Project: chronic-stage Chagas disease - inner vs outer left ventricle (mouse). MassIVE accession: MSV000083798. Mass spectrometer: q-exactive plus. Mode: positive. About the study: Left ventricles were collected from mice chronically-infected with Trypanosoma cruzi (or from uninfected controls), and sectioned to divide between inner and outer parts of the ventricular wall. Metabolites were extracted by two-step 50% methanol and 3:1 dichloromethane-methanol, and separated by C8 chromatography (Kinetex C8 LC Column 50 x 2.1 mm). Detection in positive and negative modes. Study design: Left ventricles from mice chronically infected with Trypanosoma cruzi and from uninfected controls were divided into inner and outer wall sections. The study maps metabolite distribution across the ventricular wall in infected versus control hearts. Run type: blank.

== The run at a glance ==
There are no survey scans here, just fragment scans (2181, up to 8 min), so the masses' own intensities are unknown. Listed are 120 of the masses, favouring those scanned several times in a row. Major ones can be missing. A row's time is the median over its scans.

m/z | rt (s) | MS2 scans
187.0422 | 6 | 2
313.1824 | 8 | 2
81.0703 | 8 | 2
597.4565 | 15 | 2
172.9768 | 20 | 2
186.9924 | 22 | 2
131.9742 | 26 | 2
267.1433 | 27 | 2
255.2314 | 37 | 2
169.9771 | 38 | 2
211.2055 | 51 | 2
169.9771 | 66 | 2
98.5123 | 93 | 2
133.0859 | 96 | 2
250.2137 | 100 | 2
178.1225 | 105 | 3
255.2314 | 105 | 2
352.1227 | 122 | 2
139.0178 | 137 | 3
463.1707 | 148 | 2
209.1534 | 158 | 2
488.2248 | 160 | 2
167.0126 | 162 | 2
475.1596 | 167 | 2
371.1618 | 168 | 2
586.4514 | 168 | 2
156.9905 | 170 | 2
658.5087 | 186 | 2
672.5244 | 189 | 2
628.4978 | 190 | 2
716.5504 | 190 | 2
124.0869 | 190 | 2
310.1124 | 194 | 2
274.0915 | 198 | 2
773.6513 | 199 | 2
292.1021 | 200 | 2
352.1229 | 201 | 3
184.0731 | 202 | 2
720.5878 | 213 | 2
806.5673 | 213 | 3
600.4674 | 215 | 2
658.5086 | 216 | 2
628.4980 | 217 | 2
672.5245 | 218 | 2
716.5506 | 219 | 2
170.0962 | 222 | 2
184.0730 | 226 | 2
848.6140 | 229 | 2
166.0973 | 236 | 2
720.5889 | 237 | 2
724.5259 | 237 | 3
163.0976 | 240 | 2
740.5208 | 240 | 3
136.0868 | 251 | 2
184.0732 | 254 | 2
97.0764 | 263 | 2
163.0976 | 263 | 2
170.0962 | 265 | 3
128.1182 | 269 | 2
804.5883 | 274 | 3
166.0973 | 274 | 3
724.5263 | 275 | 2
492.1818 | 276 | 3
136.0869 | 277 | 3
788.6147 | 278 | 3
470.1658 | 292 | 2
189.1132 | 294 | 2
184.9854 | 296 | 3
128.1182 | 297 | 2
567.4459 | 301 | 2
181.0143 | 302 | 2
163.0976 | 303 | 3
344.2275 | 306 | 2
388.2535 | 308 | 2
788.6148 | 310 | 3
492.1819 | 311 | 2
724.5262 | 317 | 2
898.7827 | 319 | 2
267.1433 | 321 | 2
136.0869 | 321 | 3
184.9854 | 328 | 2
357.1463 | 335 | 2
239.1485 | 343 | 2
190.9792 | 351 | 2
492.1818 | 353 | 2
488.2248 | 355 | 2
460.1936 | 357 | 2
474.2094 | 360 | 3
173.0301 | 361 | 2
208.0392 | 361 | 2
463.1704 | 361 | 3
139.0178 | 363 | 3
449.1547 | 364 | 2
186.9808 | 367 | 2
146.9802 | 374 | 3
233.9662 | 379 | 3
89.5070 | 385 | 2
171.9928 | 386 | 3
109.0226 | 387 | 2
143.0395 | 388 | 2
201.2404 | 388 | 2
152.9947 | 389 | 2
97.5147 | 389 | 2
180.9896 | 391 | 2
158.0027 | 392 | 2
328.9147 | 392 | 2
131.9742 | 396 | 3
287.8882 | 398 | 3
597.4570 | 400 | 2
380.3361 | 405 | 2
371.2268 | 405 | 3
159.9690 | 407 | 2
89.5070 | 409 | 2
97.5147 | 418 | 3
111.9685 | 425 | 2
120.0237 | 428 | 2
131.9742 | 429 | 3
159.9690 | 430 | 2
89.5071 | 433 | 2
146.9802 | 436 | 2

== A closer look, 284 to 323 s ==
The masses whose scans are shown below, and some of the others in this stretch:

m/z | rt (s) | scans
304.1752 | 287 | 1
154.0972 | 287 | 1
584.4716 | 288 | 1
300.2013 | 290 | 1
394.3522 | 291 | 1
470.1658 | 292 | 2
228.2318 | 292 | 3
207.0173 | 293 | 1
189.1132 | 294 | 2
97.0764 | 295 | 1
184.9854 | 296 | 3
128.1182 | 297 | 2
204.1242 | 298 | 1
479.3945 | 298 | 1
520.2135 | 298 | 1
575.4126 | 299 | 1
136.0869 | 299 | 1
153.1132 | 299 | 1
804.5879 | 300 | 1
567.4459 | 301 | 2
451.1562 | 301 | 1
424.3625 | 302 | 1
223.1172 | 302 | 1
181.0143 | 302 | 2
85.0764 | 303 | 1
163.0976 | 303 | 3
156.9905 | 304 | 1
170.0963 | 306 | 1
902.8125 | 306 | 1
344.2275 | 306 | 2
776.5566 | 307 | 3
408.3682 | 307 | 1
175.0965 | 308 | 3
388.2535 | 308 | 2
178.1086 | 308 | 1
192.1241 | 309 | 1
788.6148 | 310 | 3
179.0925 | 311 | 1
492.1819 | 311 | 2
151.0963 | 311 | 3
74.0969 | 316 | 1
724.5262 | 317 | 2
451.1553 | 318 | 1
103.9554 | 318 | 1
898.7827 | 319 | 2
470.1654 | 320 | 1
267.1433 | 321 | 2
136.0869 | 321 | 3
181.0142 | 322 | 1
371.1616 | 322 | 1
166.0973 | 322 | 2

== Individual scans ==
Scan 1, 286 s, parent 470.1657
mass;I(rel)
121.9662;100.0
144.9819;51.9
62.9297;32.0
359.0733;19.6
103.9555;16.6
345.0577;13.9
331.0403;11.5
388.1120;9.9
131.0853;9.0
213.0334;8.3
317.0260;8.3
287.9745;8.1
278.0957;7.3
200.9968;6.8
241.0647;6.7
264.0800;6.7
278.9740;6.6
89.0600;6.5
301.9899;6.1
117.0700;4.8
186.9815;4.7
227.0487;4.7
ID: Fragments with one fitting formula: 131.0853 C10H11+, 89.0600 C4H9O2+. Formula: undetermined. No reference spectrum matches.

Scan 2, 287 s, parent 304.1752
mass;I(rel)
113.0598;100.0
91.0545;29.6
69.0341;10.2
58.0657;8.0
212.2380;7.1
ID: Likely C=C(C)C(=O)OCCOCCOCCOC(=O)C(=C)C (C14H22O6, [M+NH4]+).
Fragment ions:
  69.0341 C4H5O+ (*C(=O)C(=C)C)
  91.0545 C7H7+
  113.0598 C6H9O2+ (*CCOC(=O)C(=C)C)
Structure candidates for C14H22O6 [M+NH4]+, most likely first:
  C=C(C)C(=O)OCCOCCOCCOC(=O)C(=C)C, p=75%
  not listed, p=25%

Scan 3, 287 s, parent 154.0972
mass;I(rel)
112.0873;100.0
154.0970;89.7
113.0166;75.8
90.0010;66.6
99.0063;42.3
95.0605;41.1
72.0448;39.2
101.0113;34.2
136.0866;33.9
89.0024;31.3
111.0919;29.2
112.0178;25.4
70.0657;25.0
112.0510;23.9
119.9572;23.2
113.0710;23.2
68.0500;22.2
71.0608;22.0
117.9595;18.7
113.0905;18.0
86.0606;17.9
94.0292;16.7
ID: Ion C7H12N3O+, likely [M+H]+ of C7H11N3O; structure open.
Fragment ions:
  68.0500 C4H6N+
  70.0657 C4H8N+
  71.0608 C3H7N2+
  72.0448 C3H6NO+
  86.0606 C4H8NO+
  94.0292 C5H4NO+
  95.0605 C5H7N2+
  111.0919 C6H11N2+
  112.0510 C4H6N3O+
  112.0873 C5H10N3+
  113.0710 C5H9N2O+
  136.0866 C7H10N3+
  154.0970 precursor
Structure candidates for C7H11N3O [M+H]+, most likely first:
  N-Acetylhistamine, CC(=O)NCCc1c[nH]cn1, p=21%
  C=NC=C(N=CC)NC(C)=O, p=3%
  not listed, p=76%

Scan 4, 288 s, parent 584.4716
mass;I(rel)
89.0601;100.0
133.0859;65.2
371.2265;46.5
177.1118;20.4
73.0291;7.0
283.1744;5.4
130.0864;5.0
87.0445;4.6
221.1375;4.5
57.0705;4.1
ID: Tentatively CCCCCCCCCCCCCCOCCOCCOCCOCCOCCOCCOCCOCCO or a related isomer (C30H62O9, [M+NH4]+). Likely class: Organooxygen compounds.
Fragment ions:
  57.0705 C4H9+
  73.0291 C3H5O2+
  87.0445 C4H7O2+
  89.0601 C4H9O2+
  133.0859 C6H13O3+
  177.1118 C8H17O4+
  283.1744 C12H27O7+

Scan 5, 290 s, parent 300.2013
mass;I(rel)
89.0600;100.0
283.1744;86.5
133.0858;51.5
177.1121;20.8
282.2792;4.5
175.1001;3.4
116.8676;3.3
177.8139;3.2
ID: Hexaethylene glycol, OCCOCCOCCOCCOCCOCCO; C12H26O7, [M+NH4]+. No standard was run. Likely class: Organooxygen compounds.
Fragment ions:
  89.0600 C4H9O2+ (*CCOCCO)
  133.0858 C6H13O3+ (*CCOCCOCCO)
  283.1744 C12H27O7+
Structure candidates for C12H26O7 [M+NH4]+, most likely first:
  Hexaethylene glycol, OCCOCCOCCOCCOCCOCCO, p=93%
  not listed, p=7%

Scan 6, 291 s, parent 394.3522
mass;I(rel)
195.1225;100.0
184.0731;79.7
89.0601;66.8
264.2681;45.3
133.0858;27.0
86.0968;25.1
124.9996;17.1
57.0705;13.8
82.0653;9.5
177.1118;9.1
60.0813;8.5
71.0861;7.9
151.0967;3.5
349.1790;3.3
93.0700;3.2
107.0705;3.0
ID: Fragments with one fitting formula: 133.0858 C6H13O3+, 89.0601 C4H9O2+, 86.0968 C5H12N+, 82.0653 C5H8N+, 71.0861 C5H11+, 60.0813 C3H10N+, 57.0705 C4H9+. Formula: undetermined. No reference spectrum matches.

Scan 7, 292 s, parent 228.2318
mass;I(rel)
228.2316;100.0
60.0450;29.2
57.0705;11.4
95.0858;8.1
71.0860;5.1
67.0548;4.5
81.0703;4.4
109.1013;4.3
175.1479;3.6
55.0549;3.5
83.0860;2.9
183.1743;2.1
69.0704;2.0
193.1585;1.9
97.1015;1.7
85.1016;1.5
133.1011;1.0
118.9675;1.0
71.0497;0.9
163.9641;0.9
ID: Ion C14H30NO+, likely [M+H]+ of C14H29NO; structure open.
Fragment ions:
  55.0549 C4H7+
  57.0705 C4H9+
  60.0450 C2H6NO+
  67.0548 C5H7+
  69.0704 C5H9+
  71.0860 C5H11+
  81.0703 C6H9+
  83.0860 C6H11+
  85.1016 C6H13+
  95.0858 C7H11+
  97.1015 C7H13+
  109.1013 C8H13+
  183.1743 C12H23O+
  228.2316 precursor
Structure candidates for C14H29NO [M+H]+, most likely first:
  N-dodecylacetamide, CCCCCCCCCCCCNC(C)=O, p=48%
  not listed, p=52%

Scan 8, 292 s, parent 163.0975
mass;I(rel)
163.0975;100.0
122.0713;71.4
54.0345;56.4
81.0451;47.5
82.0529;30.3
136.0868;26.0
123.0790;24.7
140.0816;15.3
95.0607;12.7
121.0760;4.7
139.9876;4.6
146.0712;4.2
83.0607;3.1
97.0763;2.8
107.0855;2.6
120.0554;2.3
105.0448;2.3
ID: Ion formula C8H11N4+; adduct and structure open.
Fragment ions:
  54.0345 C3H4N+
  81.0451 C4H5N2+
  83.0607 C4H7N2+
  95.0607 C5H7N2+
  121.0760 C7H9N2+
  122.0713 C6H8N3+
  123.0790 C6H9N3+•
  136.0868 C7H10N3+
  146.0712 C8H8N3+
  163.0975 precursor

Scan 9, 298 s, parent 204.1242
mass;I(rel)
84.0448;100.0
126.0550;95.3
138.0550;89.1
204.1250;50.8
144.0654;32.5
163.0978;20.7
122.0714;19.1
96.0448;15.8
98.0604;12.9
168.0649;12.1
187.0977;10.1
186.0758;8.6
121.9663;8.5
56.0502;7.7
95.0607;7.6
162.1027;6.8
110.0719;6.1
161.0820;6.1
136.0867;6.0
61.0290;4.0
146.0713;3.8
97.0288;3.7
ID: Best ion formula, uncertain: C10H14N5+. The call may need more than this one scan. Much of the strong signal is not assigned to this ion.

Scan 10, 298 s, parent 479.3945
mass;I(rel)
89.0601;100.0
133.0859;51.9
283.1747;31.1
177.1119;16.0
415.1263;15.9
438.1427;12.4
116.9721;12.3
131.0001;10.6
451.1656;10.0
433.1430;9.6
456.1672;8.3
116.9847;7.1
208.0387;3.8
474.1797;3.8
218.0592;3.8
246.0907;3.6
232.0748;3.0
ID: Fragments with one fitting formula: 133.0859 C6H13O3+, 89.0601 C4H9O2+. Candidate ion formulas, none certain: C26H55O7+, score 0.17. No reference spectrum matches.

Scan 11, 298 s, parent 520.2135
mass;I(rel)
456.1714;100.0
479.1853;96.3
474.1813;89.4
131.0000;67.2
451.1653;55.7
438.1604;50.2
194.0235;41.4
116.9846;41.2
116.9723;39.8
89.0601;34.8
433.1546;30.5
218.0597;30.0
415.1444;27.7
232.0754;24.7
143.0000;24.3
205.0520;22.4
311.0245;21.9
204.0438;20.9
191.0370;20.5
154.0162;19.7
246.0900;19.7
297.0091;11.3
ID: Fragments with one fitting formula: 89.0601 C4H9O2+. Formula: undetermined. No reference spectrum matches.

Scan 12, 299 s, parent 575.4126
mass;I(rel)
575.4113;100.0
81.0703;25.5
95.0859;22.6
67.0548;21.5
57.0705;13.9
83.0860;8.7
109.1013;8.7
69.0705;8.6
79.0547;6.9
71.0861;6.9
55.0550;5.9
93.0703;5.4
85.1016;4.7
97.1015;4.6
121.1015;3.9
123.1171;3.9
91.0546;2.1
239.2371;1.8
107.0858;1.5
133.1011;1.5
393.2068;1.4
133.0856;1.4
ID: Ion C29H60NaO9+, likely [M+Na]+ of C29H60O9; structure open. Likely class: Organooxygen compounds. Another ion of the same compound would help confirm this.
Fragment ions:
  55.0550 C4H7+
  57.0705 C4H9+
  67.0548 C5H7+
  69.0705 C5H9+
  71.0861 C5H11+
  79.0547 C6H7+
  81.0703 C6H9+
  83.0860 C6H11+
  85.1016 C6H13+
  91.0546 C7H7+
  93.0703 C7H9+
  95.0859 C7H11+
  97.1015 C7H13+
  107.0858 C8H11+
  109.1013 C8H13+
  121.1015 C9H13+
  123.1171 C9H15+
  133.0856 C6H13O3+
  133.1011 C10H13+
  239.2371 C16H31O+
  575.4113 precursor

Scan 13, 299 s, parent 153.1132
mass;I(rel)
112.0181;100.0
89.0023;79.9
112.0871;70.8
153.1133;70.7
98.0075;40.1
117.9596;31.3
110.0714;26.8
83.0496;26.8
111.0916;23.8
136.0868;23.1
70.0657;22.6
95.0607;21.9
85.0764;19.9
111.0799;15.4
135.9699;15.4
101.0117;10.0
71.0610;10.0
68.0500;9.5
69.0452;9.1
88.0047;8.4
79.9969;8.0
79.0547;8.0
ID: Best ion formula, uncertain: C7H13N4+.

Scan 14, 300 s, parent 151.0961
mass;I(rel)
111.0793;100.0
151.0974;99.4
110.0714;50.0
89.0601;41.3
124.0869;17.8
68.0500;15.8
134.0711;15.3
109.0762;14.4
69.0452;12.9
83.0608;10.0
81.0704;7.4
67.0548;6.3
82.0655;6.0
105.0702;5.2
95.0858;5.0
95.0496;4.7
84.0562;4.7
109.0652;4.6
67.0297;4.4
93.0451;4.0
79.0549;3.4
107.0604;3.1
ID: Ion formula C6H15O4+; adduct and structure open. This scan alone may not settle the call. Much of the strong signal is not assigned to this ion.

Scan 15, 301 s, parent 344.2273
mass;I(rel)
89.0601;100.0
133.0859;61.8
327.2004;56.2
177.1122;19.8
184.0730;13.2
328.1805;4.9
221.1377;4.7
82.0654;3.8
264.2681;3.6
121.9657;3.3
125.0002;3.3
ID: [M+NH4]+ of C14H30O8: heptaethylene glycol, OCCOCCOCCOCCOCCOCCOCCO, or an isomer much like it. Likely class: Organooxygen compounds.
Fragment ions:
  89.0601 C4H9O2+
  133.0859 C6H13O3+
  177.1122 C8H17O4+
Structure candidates for C14H30O8 [M+NH4]+, most likely first:
  heptaethylene glycol, OCCOCCOCCOCCOCCOCCOCCO, p=47%
  not listed, p=53%

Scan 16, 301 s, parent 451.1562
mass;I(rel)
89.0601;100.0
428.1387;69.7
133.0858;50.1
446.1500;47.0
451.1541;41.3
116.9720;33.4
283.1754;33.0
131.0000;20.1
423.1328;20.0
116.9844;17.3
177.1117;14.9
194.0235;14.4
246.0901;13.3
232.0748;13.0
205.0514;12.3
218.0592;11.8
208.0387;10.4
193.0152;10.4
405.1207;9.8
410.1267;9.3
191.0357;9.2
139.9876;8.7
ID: Fragments with one fitting formula: 133.0858 C6H13O3+, 89.0601 C4H9O2+. Formula: undetermined. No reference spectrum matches.

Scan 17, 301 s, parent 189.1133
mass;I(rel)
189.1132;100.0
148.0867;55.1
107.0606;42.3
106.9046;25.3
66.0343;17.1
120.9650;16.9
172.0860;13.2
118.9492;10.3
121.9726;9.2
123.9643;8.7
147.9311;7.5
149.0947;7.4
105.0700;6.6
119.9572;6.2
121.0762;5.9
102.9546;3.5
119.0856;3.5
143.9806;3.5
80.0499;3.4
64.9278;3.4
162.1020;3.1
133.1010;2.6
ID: Best ion formula, uncertain: C10H13N4+. The call may need more than this one scan.
Fragment ions:
  66.0343 C4H4N+
  80.0499 C5H6N+
  105.0700 C8H9+
  107.0606 C6H7N2+
  121.0762 C7H9N2+
  148.0867 C8H10N3+
  149.0947 C8H11N3+•
  162.1020 C9H12N3+
  189.1132 precursor

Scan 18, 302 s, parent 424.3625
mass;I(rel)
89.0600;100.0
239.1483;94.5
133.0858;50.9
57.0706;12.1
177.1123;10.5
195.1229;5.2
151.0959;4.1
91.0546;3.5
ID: [M+NH4]+ of C22H46O6; probably Laureth-5, CCCCCCCCCCCCOCCOCCOCCOCCOCCO or a near isomer. Likely class: Organooxygen compounds.
Fragment ions:
  57.0706 C4H9+
  151.0959 C6H15O4+
  195.1229 C8H19O5+
  239.1483 C10H23O6+
Structure candidates for C22H46O6 [M+NH4]+, most likely first:
  Laureth-5, CCCCCCCCCCCCOCCOCCOCCOCCOCCO, p=24%
  CCCCCCCCCCC(C)OCCOCCOCCOCCOCCO, p=17%
  CCCCCCCCCC(CC)OCCOCCOCCOCCOCCO, p=9%
  CCCCCCCC(CCCC)OCCOCCOCCOCCOCCO, p=4%
  not listed, p=46%

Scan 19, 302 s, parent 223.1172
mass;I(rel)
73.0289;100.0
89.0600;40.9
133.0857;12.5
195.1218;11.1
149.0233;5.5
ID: Tentatively 2-[2-[2-(2-hydroxyethoxy)ethoxy]ethoxy]ethyl formate, O=COCCOCCOCCOCCO (C9H18O6, [M+H]+). Likely class: Carboxylic acids and derivatives.
Fragment ions:
  73.0289 C3H5O2+
  89.0600 C4H9O2+
  133.0857 C6H13O3+
Structure candidates for C9H18O6 [M+H]+, most likely first:
  2-[2-[2-(2-hydroxyethoxy)ethoxy]ethoxy]ethyl formate, O=COCCOCCOCCOCCO, p=64%
  not listed, p=36%

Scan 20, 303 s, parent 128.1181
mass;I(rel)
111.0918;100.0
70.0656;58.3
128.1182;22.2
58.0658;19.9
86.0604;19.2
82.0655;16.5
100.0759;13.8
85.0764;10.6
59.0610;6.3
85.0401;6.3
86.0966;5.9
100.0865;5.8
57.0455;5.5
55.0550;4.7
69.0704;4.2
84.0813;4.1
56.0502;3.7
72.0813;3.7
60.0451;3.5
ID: Ion formula C6H14N3+; adduct and structure open.
Fragment ions:
  55.0550 C4H7+
  57.0455 C2H5N2+
  58.0658 C3H8N+
  59.0610 C2H7N2+
  69.0704 C5H9+
  70.0656 C4H8N+
  82.0655 C5H8N+
  84.0813 C5H10N+
  85.0764 C4H9N2+
  86.0966 C5H12N+
  100.0865 C4H10N3+
  111.0918 C6H11N2+
  128.1182 precursor
Structure candidates for C6H13N3 [M+H]+, most likely first:
  3-(3-aminopropylamino)propanenitrile, N#CCCNCCCN, p=10%
  (2-methyl-1,4,5,6-tetrahydropyrimidin-6-yl)methanamine, CC1=NCCC(CN)N1, p=6%
  not listed, p=84%

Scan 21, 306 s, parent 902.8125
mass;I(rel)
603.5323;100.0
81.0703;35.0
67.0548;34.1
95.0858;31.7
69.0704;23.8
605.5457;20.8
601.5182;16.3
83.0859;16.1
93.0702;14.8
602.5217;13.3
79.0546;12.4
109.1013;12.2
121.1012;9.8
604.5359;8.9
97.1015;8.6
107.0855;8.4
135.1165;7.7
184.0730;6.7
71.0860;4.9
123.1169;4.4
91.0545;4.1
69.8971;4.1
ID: [M+NH4]+ of TG 54:3, C57H104O6 (rule-based lipid annotation).
Fragment ions:
  67.0548 C5H7+
  69.0704 C5H9+
  71.0860 C5H11+
  79.0546 C6H7+
  81.0703 C6H9+
  83.0859 C6H11+
  91.0545 C7H7+
  93.0702 C7H9+
  95.0858 C7H11+
  97.1015 C7H13+
  107.0855 C8H11+
  109.1013 C8H13+
  121.1012 C9H13+
  123.1169 C9H15+
  135.1165 C10H15+
  601.5182 C39H69O4+

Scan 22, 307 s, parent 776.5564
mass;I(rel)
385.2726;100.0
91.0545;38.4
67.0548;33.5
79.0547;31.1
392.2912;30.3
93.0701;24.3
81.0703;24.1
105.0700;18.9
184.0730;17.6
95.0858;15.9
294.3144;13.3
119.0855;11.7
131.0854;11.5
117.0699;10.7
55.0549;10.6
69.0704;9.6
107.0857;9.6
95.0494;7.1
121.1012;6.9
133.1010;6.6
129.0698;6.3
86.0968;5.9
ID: Ion formula C45H79NO7P+; adduct and structure open. Likely class: Glycerophospholipids.
Fragment ions:
  55.0549 C4H7+
  67.0548 C5H7+
  69.0704 C5H9+
  79.0547 C6H7+
  81.0703 C6H9+
  86.0968 C5H12N+
  91.0545 C7H7+
  93.0701 C7H9+
  95.0494 C6H7O+
  95.0858 C7H11+
  105.0700 C8H9+
  107.0857 C8H11+
  117.0699 C9H9+
  119.0855 C9H11+
  121.1012 C9H13+
  129.0698 C10H9+
  131.0854 C10H11+
  133.1010 C10H13+
  184.0730 C5H15NO4P+
  385.2726 C18H42O6P+
  392.2912 C24H40O4+•

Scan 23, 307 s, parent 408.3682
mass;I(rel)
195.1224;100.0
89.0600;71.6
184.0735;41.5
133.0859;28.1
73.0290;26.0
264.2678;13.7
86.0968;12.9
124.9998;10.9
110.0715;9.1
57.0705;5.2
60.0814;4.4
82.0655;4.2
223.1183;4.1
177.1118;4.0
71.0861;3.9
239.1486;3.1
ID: Fragments with one fitting formula: 133.0859 C6H13O3+, 110.0715 C5H8N3+, 89.0600 C4H9O2+, 86.0968 C5H12N+, 73.0290 C3H5O2+, 57.0705 C4H9+. Formula: undetermined. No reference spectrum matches.

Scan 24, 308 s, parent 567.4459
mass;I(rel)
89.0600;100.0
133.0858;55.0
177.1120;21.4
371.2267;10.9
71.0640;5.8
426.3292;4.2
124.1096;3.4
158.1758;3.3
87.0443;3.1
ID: Ion C30H63O9+, likely [M+H]+ of C30H62O9; structure open.
Fragment ions:
  89.0600 C4H9O2+
  133.0858 C6H13O3+
  177.1120 C8H17O4+
  371.2267 C16H35O9+

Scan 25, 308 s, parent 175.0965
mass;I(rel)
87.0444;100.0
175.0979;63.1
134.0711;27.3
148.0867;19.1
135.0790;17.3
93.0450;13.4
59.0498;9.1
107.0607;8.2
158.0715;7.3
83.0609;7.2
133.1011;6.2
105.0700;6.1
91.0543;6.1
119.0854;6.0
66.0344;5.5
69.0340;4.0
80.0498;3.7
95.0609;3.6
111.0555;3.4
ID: Ion C9H11N4+, likely [M+H]+ of C9H10N4; structure open.

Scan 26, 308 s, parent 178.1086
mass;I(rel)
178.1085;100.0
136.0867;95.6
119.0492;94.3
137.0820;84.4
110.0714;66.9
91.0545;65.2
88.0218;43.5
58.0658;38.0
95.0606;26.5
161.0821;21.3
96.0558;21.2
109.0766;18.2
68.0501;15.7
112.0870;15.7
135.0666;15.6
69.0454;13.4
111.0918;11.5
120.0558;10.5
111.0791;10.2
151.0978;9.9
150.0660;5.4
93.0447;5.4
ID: Ion formula C8H12N5+; adduct and structure open.
Fragment ions:
  58.0658 C3H8N+
  68.0501 C4H6N+
  69.0454 C3H5N2+
  93.0447 C5H5N2+
  95.0606 C5H7N2+
  96.0558 C4H6N3+
  109.0766 C6H9N2+
  110.0714 C5H8N3+
  111.0918 C6H11N2+
  112.0870 C5H10N3+
  120.0558 C6H6N3+
  135.0666 C6H7N4+
  136.0867 C7H10N3+
  137.0820 C6H9N4+
  151.0978 C7H11N4+
  161.0821 C8H9N4+
  178.1085 precursor

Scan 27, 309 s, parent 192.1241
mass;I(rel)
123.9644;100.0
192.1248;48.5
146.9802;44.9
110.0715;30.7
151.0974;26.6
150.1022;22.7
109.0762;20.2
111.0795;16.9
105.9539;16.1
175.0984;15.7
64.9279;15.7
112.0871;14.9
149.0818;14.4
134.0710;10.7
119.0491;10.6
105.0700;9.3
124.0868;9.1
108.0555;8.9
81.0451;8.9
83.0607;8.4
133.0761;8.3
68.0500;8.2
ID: Best ion formula, uncertain: C9H14N5+.

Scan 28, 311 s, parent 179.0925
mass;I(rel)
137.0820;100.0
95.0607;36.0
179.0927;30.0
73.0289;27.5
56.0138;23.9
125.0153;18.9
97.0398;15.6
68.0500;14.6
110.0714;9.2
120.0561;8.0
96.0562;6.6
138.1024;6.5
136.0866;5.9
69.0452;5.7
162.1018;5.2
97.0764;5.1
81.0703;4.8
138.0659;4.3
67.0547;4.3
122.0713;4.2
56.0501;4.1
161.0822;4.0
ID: Ion C8H11N4O+, likely [M+H]+ of C8H10N4O; structure open.
Fragment ions:
  56.0138 C2H2NO+
  56.0501 C3H6N+
  67.0547 C5H7+
  68.0500 C4H6N+
  69.0452 C3H5N2+
  81.0703 C6H9+
  95.0607 C5H7N2+
  96.0562 C4H6N3+
  97.0398 C4H5N2O+
  97.0764 C5H9N2+
  110.0714 C5H8N3+
  120.0561 C6H6N3+
  122.0713 C6H8N3+
  136.0866 C7H10N3+
  137.0820 C6H9N4+
  138.0659 C6H8N3O+
  161.0822 C8H9N4+
  179.0927 precursor
Structure candidates for C8H10N4O [M+H]+, most likely first:
  5-methyl-3-[(4-methylpyrazol-1-yl)methyl]-1,2,4-oxadiazole, Cc1cnn(Cc2noc(C)n2)c1, p=11%
  5-methyl-3-[(5-methylpyrazol-1-yl)methyl]-1,2,4-oxadiazole, Cc1nc(Cn2nccc2C)no1, p=5%
  5-methyl-3-[(3-methylpyrazol-1-yl)methyl]-1,2,4-oxadiazole, Cc1ccn(Cc2noc(C)n2)n1, p=4%
  not listed, p=80%

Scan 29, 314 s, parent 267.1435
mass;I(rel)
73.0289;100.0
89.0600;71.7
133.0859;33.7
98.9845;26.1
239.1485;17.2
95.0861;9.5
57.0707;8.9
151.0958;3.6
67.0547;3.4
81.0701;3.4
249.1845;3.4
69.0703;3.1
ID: Ion C11H23O7+, likely [M+H]+ of C11H22O7; structure open.
Fragment ions:
  57.0707 C4H9+
  73.0289 C3H5O2+
  89.0600 C4H9O2+
  95.0861 C7H11+
  133.0859 C6H13O3+
  239.1485 C10H23O6+
Structure candidates for C11H22O7 [M+H]+, most likely first:
  O=COCCOCCOCCOCCOCCO (in silico), p=20%
  not listed, p=80%

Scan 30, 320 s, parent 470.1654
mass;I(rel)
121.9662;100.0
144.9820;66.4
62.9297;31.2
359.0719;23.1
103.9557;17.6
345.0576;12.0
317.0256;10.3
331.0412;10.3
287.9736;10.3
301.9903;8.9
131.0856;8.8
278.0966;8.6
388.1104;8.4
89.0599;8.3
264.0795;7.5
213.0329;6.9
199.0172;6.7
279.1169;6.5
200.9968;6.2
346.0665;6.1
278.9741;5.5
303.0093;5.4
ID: Fragments with one fitting formula: 131.0856 C10H11+, 89.0599 C4H9O2+. Formula: undetermined. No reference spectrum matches.

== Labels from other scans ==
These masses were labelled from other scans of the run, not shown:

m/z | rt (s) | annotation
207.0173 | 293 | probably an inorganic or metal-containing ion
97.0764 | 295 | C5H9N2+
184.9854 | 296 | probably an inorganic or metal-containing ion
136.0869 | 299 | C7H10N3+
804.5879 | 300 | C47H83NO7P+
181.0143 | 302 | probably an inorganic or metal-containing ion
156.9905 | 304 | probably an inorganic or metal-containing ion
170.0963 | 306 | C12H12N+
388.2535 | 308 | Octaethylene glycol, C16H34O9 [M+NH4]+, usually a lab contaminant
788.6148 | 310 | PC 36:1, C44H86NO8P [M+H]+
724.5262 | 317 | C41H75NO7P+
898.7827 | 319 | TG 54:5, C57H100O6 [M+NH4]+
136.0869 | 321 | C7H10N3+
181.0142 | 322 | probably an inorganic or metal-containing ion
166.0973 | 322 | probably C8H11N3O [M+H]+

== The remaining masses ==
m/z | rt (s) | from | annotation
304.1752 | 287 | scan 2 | likely C=C(C)C(=O)OCCOCCOCCOC(=O)C(=C)C, C14H22O6 [M+NH4]+, usually a lab contaminant
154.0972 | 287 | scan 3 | probably C7H11N3O [M+H]+
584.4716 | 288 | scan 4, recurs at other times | tentatively CCCCCCCCCCCCCCOCCOCCOCCOCCOCCOCCOCCOCCO or an isomer, C30H62O9 [M+NH4]+, usually a lab contaminant (perhaps background, or a peak's tail)
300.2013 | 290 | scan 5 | Hexaethylene glycol, C12H26O7 [M+NH4]+, usually a lab contaminant
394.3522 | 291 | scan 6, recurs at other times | no label (perhaps background, or a peak's tail)
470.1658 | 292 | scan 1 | no label
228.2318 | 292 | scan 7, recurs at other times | probably C14H29NO [M+H]+ (perhaps background, or a peak's tail)
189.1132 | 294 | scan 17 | tentatively C10H13N4+
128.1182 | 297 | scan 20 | C6H14N3+
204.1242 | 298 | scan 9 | tentatively C10H14N5+ (the spectrum may be mixed)
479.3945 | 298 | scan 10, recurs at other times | no label (perhaps background, or a peak's tail)
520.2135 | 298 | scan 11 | no label
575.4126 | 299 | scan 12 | probably C29H60O9 [M+Na]+
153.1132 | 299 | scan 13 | tentatively C7H13N4+
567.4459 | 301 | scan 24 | probably C30H62O9 [M+H]+
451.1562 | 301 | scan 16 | no label
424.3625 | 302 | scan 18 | likely Laureth-5 or an isomer, C22H46O6 [M+NH4]+, usually a lab contaminant
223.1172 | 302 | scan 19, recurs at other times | tentatively 2-[2-[2-(2-hydroxyethoxy)ethoxy]ethoxy]ethyl formate, C9H18O6 [M+H]+, usually a lab contaminant (perhaps background, or a peak's tail)
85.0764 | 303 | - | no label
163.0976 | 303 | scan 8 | C8H11N4+
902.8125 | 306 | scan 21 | TG 54:3, C57H104O6 [M+NH4]+
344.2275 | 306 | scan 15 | heptaethylene glycol or an isomer, C14H30O8 [M+NH4]+, usually a lab contaminant
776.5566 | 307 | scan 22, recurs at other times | C45H79NO7P+ (perhaps background, or a peak's tail)
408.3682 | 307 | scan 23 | no label
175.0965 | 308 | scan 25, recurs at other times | probably C9H10N4 [M+H]+ (perhaps background, or a peak's tail)
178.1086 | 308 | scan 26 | C8H12N5+
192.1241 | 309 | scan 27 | tentatively C9H14N5+
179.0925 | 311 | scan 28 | probably C8H10N4O [M+H]+
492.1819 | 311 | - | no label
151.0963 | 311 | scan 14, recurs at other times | probably C6H15O4+ (the spectrum may be mixed) (perhaps background, or a peak's tail)
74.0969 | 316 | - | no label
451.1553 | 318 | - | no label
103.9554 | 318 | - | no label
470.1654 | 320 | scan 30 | no label
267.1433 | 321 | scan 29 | probably C11H22O7 [M+H]+
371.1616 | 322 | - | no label